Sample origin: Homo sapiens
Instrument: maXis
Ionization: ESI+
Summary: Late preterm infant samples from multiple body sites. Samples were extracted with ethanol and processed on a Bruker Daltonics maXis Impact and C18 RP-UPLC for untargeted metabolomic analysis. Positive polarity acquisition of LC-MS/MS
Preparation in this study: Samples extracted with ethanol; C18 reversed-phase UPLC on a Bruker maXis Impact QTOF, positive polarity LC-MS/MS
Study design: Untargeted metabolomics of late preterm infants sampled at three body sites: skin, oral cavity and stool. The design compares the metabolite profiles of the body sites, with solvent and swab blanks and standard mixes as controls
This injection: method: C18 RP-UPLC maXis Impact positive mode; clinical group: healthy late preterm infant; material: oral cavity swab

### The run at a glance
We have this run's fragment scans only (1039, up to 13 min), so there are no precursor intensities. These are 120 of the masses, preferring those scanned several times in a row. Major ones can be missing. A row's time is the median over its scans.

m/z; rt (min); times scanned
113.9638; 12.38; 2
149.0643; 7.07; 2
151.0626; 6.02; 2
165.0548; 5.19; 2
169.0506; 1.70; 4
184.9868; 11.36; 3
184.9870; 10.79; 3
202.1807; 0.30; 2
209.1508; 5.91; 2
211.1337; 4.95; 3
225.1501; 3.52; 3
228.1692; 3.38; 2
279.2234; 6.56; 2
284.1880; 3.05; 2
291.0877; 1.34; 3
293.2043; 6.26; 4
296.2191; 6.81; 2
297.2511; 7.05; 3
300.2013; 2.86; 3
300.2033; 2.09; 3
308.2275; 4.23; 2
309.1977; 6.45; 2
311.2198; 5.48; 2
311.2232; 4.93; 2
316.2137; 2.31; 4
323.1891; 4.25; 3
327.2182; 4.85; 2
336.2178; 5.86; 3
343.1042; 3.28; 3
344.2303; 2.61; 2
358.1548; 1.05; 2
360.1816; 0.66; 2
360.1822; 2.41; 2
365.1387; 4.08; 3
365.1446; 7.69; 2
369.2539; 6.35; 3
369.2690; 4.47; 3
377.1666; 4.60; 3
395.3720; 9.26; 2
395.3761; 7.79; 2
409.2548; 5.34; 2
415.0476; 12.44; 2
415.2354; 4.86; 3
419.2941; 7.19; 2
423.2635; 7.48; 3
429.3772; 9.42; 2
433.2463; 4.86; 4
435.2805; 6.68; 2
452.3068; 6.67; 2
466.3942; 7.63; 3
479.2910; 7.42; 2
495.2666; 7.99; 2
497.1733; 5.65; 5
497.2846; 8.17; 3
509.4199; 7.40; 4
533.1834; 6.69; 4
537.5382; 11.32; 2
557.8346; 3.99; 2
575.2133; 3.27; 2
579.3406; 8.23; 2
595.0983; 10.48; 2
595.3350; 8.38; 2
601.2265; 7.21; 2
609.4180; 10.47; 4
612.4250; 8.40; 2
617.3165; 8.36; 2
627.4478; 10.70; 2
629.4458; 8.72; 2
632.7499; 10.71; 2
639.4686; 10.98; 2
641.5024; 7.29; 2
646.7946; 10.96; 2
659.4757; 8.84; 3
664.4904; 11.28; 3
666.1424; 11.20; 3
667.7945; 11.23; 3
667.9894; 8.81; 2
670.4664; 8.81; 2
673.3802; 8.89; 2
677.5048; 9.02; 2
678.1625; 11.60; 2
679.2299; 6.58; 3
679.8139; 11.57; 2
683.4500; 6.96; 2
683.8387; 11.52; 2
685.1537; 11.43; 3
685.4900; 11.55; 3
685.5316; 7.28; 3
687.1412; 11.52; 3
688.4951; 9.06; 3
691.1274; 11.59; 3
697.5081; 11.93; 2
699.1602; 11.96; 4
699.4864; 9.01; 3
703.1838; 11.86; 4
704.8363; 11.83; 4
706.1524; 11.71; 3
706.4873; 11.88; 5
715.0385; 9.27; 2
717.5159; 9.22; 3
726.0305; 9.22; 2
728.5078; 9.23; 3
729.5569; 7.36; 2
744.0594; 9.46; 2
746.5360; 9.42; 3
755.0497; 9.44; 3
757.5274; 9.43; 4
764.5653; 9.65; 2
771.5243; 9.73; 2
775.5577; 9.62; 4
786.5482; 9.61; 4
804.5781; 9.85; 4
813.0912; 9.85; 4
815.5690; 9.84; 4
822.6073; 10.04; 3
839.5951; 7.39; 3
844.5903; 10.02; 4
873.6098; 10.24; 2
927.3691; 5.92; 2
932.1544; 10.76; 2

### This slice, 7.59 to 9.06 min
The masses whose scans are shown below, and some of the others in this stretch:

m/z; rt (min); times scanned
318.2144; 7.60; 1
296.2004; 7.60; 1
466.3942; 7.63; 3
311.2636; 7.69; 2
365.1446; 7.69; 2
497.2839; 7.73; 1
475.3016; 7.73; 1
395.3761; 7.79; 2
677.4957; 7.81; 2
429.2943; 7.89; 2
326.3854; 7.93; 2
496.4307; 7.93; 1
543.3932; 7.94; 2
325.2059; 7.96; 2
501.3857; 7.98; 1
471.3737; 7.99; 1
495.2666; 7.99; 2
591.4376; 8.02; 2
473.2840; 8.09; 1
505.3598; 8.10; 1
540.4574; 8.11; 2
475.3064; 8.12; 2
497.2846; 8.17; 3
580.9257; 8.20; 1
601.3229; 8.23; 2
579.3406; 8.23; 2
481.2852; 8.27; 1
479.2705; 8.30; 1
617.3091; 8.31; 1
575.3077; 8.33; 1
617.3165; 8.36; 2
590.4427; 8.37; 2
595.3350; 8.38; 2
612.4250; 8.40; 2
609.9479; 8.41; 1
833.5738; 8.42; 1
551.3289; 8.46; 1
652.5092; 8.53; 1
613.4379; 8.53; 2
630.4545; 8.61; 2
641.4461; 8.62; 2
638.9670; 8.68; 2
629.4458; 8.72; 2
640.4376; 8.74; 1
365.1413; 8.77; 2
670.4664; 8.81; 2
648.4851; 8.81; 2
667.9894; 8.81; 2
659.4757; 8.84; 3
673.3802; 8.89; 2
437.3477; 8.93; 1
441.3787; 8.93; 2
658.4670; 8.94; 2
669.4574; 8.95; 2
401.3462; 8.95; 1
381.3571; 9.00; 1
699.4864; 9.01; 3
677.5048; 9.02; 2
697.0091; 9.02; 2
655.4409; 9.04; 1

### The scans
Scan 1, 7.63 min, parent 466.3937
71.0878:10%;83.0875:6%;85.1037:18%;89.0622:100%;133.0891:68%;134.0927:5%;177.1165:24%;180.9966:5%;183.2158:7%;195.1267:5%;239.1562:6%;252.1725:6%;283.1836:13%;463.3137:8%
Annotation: By mass alone: 83.0875 C6H11+, 71.0878 C5H11+. Formula: undetermined. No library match.

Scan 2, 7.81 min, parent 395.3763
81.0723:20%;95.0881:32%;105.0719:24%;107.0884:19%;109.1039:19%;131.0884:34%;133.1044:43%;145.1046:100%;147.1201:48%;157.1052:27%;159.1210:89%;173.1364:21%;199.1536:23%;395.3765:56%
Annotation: Formula: undetermined. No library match.

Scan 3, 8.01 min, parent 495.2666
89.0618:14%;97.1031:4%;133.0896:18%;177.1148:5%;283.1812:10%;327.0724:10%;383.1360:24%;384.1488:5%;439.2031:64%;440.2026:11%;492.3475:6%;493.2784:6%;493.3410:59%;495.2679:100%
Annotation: [M+H]+ of C30H39O4P; best candidate, uncertain: tris(4-tert-butylphenyl) phosphate, CC(C)(C)c1ccc(OP(=O)(Oc2ccc(C(C)(C)C)cc2)Oc2ccc(C(C)(C)C)cc2)cc1.

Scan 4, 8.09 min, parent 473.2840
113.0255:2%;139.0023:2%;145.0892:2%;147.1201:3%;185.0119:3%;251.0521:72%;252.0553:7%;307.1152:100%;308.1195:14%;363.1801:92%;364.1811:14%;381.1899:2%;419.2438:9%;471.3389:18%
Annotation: Ranked ion formulas (unconfirmed): C27H41N2O3S+, score 0.11. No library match.

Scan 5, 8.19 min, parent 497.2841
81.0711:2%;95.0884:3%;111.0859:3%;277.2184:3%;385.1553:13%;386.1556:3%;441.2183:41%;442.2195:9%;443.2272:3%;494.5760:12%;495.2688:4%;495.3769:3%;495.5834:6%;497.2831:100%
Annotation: Likely formula C28H43O4P ([M+Na]+, ion C28H43NaO4P+). This ion alone may not settle the call. Estimated probability 0.87.
Fragment ions: m/z 497.2831 C28H43NaO4P+ precursor | m/z 441.2183 C24H35NaO4P+ (C4H8 lost) | m/z 385.1553 C20H27NaO4P+ | m/z 81.0711 C6H9+

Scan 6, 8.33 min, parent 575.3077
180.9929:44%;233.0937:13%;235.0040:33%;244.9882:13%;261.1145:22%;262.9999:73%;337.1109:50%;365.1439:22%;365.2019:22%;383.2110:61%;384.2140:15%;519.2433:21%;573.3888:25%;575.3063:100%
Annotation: Precursor loses C4H8 to 519.2433. Formula: undetermined. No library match.

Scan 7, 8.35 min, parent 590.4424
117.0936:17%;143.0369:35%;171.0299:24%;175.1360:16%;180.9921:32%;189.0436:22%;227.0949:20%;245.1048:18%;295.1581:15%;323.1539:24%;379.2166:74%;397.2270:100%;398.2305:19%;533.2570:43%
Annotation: By mass alone: 117.0936 C6H13O2+. Formula: undetermined. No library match.

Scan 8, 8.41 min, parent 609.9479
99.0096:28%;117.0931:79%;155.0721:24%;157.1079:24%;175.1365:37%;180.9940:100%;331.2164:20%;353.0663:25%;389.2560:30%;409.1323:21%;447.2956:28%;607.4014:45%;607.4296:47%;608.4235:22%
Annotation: By mass alone: 99.0096 C4H3O3+. Formula: undetermined. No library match.

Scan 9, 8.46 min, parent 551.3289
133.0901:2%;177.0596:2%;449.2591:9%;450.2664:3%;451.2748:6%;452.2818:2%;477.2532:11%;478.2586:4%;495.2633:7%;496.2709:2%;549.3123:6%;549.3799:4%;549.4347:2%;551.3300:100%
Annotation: Likely formula C33H43FN2O4 ([M+H]+, ion C33H44FN2O4+). A better scan would help confirm this. Estimated probability 0.71.
Candidates for C33H43FN2O4 [M+H]+, with the chance of each: 27% Cc1nc2c(cc(C3CCC(C)(C)CC3)n2C)c(-c2cc(F)c3c(c2C)CCCO3)c1C(OC(C)(C)C)C(=O)O | 73% other
Fragment ions: m/z 551.3300 C33H44FN2O4+ precursor | m/z 495.2633 C29H36FN2O4+ (C4H8 lost) | m/z 477.2532 C29H34FN2O3+ (C4H10O lost)

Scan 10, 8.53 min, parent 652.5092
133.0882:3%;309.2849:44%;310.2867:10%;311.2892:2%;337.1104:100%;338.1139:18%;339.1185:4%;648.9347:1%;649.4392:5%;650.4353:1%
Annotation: The ion is C34H70NO10+.

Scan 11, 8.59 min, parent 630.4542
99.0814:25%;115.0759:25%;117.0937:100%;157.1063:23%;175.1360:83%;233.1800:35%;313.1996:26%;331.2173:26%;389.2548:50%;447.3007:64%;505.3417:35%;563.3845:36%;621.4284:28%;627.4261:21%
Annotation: Tentative composition C32H65NNaO9+. This ion alone may not settle the call. Estimated probability 0.77.
Fragment ions: m/z 115.0759 C6H11O2+ | m/z 99.0814 C6H11O+

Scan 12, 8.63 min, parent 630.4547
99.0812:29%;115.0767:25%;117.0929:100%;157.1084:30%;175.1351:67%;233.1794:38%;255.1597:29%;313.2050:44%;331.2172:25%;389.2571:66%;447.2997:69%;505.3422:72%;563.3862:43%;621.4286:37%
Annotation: Tentative composition C32H65NNaO9+. This ion alone may not settle the call. Estimated probability 0.67.
Fragment ions: m/z 313.2050 C17H29O5+ | m/z 175.1351 C9H19O3+ | m/z 117.0929 C6H13O2+ | m/z 115.0767 C6H11O2+ | m/z 99.0812 C6H11O+

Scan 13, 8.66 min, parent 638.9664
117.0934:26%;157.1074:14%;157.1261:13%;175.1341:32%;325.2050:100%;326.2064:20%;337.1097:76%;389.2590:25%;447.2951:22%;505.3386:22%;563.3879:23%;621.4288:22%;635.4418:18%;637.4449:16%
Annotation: By mass alone: 117.0934 C6H13O2+. Formula: undetermined. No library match.

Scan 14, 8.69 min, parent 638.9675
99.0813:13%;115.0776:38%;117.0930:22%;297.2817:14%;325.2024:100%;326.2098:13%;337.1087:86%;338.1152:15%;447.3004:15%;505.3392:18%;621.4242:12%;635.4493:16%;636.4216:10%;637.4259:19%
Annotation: By mass alone: 115.0776 C6H11O2+. Formula: undetermined. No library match.

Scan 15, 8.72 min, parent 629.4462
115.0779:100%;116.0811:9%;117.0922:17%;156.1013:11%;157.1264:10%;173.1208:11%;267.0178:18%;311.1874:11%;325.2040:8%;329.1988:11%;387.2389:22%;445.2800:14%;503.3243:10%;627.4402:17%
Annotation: Tentative composition C36H62NaO7+. A better scan would help confirm this. Estimated probability 0.58.
Fragment ions: m/z 117.0922 C6H13O2+ | m/z 115.0779 C6H11O2+

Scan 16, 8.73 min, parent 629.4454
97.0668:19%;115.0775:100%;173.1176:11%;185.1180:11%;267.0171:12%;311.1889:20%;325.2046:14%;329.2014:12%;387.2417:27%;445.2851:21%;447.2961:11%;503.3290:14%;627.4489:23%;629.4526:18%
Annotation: Tentative composition C36H62NaO7+. A better scan would help confirm this. Estimated probability 0.58.
Fragment ions: m/z 329.2014 C17H29O6+ | m/z 325.2046 C18H29O5+ | m/z 311.1889 C17H27O5+ | m/z 173.1176 C9H17O3+ | m/z 115.0775 C6H11O2+ | m/z 97.0668 C6H9O+

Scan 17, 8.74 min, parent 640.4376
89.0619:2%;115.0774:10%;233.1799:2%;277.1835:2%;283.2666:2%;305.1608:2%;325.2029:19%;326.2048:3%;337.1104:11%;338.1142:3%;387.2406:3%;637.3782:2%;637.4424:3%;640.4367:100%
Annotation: By mass alone: 89.0619 C4H9O2+. Ranked ion formulas (unconfirmed): C42H58NO4+, score 0.12. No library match.

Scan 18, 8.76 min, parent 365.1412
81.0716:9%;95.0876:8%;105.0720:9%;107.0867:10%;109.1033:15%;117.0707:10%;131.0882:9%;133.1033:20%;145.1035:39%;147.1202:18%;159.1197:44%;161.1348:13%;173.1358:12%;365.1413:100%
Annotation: Tentative composition C22H21O5+. Estimated probability 0.64.
Fragment ions: m/z 365.1413 C22H21O5+ precursor | m/z 159.1197 C12H15+ | m/z 145.1035 C11H13+ | m/z 133.1033 C10H13+ | m/z 131.0882 C10H11+ | m/z 117.0707 C9H9+ | m/z 109.1033 C8H13+ | m/z 107.0867 C8H11+ | m/z 105.0720 C8H9+ | m/z 95.0876 C7H11+ | m/z 81.0716 C6H9+

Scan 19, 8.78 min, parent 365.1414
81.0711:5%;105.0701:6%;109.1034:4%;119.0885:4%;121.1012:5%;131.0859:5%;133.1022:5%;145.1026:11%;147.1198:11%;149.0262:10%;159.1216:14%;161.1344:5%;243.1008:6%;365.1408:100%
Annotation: Tentative composition C22H21O5+.

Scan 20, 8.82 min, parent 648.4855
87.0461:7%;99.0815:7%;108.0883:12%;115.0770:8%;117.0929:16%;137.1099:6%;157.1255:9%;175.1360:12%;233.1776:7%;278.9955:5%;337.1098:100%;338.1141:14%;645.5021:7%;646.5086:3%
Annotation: By mass alone: 137.1099 C8H13N2+, 87.0461 C4H7O2+. Formula: undetermined. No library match.

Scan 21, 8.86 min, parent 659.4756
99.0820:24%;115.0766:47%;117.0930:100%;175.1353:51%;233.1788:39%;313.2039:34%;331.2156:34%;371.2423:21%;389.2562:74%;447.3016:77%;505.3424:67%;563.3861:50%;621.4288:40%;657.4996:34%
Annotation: Ranked ion formulas (unconfirmed): C36H67O10+, score 0.26. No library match.

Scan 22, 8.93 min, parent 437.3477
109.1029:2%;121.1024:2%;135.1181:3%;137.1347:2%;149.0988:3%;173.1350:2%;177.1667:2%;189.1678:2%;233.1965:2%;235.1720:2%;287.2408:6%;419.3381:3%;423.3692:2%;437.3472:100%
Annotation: Precursor loses H2O to 419.3381. By mass alone: 137.1347 C10H17+, 121.1024 C9H13+, 109.1029 C8H13+. Ranked ion formulas (unconfirmed): C24H45N4O3+, score 0.33. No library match.

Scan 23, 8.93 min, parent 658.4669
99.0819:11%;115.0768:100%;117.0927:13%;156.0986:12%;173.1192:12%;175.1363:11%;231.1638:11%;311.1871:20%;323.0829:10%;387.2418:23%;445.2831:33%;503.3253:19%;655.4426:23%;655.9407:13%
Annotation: Ranked ion formulas (unconfirmed): C39H64NO7+, score 0.32. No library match.

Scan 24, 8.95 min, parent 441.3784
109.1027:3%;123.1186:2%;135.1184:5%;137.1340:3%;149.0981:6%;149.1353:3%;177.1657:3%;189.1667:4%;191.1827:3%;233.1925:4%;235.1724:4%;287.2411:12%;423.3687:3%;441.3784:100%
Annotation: Likely 11-oxo-alpha-amyrin, CC1CCC2(C)CCC3(C)C(=CC(=O)C4C5(C)CCC(O)C(C)(C)C5CCC43C)C2C1C (C30H48O2, [M+H]+). Estimated probability 0.73. Class: Prenol lipids.
Candidates for C30H48O2 [M+H]+, with the chance of each: 73% 11-oxo-alpha-amyrin, CC1CCC2(C)CCC3(C)C(=CC(=O)C4C5(C)CCC(O)C(C)(C)C5CCC43C)C2C1C | 16% 11-oxo-beta-amyrin, CC1(C)CCC2(C)CCC3(C)C(=CC(=O)C4C5(C)CCC(O)C(C)(C)C5CCC43C)C2C1 | 11% other
Fragment ions: m/z 441.3784 C30H49O2+ precursor | m/z 423.3687 C30H47O+ (H2O lost) | m/z 287.2411 C20H31O+ | m/z 235.1724 C15H23O2+ | m/z 233.1925 C16H25O+ | m/z 191.1827 C14H23+ | m/z 189.1667 C14H21+ | m/z 177.1657 C13H21+ | m/z 149.0981 C10H13O+ | m/z 137.1340 C10H17+ | m/z 135.1184 C10H15+ | m/z 123.1186 C9H15+ | m/z 109.1027 C8H13+

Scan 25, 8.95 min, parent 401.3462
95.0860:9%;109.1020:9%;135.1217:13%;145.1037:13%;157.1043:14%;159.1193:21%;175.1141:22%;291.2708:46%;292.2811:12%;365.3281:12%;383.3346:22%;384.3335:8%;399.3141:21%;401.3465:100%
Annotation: Likely formula C27H44O2 ([M+H]+, ion C27H45O2+). A better scan would help confirm this. Estimated probability 0.79.
Fragment ions: m/z 401.3465 C27H45O2+ precursor | m/z 383.3346 C27H43O+ (H2O lost) | m/z 291.2708 C20H35O+ | m/z 175.1141 C12H15O+ | m/z 159.1193 C12H15+ | m/z 145.1037 C11H13+ | m/z 109.1020 C8H13+ | m/z 95.0860 C7H11+

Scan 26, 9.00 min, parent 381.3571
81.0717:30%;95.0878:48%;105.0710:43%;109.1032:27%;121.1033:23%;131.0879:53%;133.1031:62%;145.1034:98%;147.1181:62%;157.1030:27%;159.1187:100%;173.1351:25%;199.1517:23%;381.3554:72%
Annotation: Likely formula C28H48O2 ([M+H-2H2O]+, ion C28H45+). Estimated probability 0.72.
Fragment ions: m/z 381.3554 C28H45+ precursor | m/z 199.1517 C15H19+ | m/z 173.1351 C13H17+ | m/z 159.1187 C12H15+ | m/z 157.1030 C12H13+ | m/z 147.1181 C11H15+ | m/z 145.1034 C11H13+ | m/z 133.1031 C10H13+ | m/z 131.0879 C10H11+ | m/z 121.1033 C9H13+ | m/z 109.1032 C8H13+ | m/z 105.0710 C8H9+ | m/z 95.0878 C7H11+ | m/z 81.0717 C6H9+

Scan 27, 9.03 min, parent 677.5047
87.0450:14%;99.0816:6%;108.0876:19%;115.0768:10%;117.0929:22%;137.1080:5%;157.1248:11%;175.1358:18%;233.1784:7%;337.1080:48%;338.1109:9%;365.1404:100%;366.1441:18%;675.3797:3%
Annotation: Tentative composition C37H70N2NaO7+. A better scan would help confirm this.

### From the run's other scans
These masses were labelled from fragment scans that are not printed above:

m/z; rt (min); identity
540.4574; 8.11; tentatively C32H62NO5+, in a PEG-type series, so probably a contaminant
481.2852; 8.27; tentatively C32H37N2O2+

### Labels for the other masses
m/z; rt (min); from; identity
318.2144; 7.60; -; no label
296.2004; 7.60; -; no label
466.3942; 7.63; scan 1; no label
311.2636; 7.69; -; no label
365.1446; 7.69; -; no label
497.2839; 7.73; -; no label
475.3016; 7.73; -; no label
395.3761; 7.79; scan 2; no label
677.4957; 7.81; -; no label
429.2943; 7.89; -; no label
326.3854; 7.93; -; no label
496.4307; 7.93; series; likely a PEG-type polymer or detergent, one of a series with steps of C2H4O
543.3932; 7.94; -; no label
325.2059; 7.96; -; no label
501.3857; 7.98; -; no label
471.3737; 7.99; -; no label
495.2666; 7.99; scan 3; tentatively tris(4-tert-butylphenyl) phosphate, C30H39O4P [M+H]+, usually a lab contaminant
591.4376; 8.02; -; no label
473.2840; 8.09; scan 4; no label
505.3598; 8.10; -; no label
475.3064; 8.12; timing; probably [M+H]+ of the molecule that gives 497.2846 (C28H43O4P)
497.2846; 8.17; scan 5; probably C28H43O4P [M+Na]+
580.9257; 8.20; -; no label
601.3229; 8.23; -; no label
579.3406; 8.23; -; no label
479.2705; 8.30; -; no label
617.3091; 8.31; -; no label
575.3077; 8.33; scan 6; no label
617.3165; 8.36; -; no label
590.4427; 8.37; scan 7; no label
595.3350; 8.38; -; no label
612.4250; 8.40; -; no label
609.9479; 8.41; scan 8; no label
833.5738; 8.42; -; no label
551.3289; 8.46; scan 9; probably C33H43FN2O4 [M+H]+
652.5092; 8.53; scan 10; probably C34H70NO10+
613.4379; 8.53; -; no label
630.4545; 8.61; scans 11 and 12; tentatively C32H65NNaO9+
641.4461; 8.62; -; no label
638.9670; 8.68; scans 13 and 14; no label
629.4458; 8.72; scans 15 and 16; tentatively C36H62NaO7+
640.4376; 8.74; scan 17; no label
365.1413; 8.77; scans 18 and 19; tentatively C22H21O5+
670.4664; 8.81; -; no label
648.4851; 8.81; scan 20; no label
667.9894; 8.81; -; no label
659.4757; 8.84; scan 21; no label
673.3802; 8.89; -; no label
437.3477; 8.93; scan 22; no label
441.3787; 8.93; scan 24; likely 11-oxo-alpha-amyrin, C30H48O2 [M+H]+
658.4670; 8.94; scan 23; no label
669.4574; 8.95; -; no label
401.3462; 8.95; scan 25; probably C27H44O2 [M+H]+
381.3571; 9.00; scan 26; probably C28H48O2 [M+H-2H2O]+
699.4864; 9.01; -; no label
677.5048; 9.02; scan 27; tentatively C37H70N2NaO7+
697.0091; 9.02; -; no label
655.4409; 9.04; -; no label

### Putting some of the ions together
- At 8.17 min, 2 masses probably come from one molecule, C28H43O4P: 497.2846 [M+Na]+ and 475.3064 [M+H]+.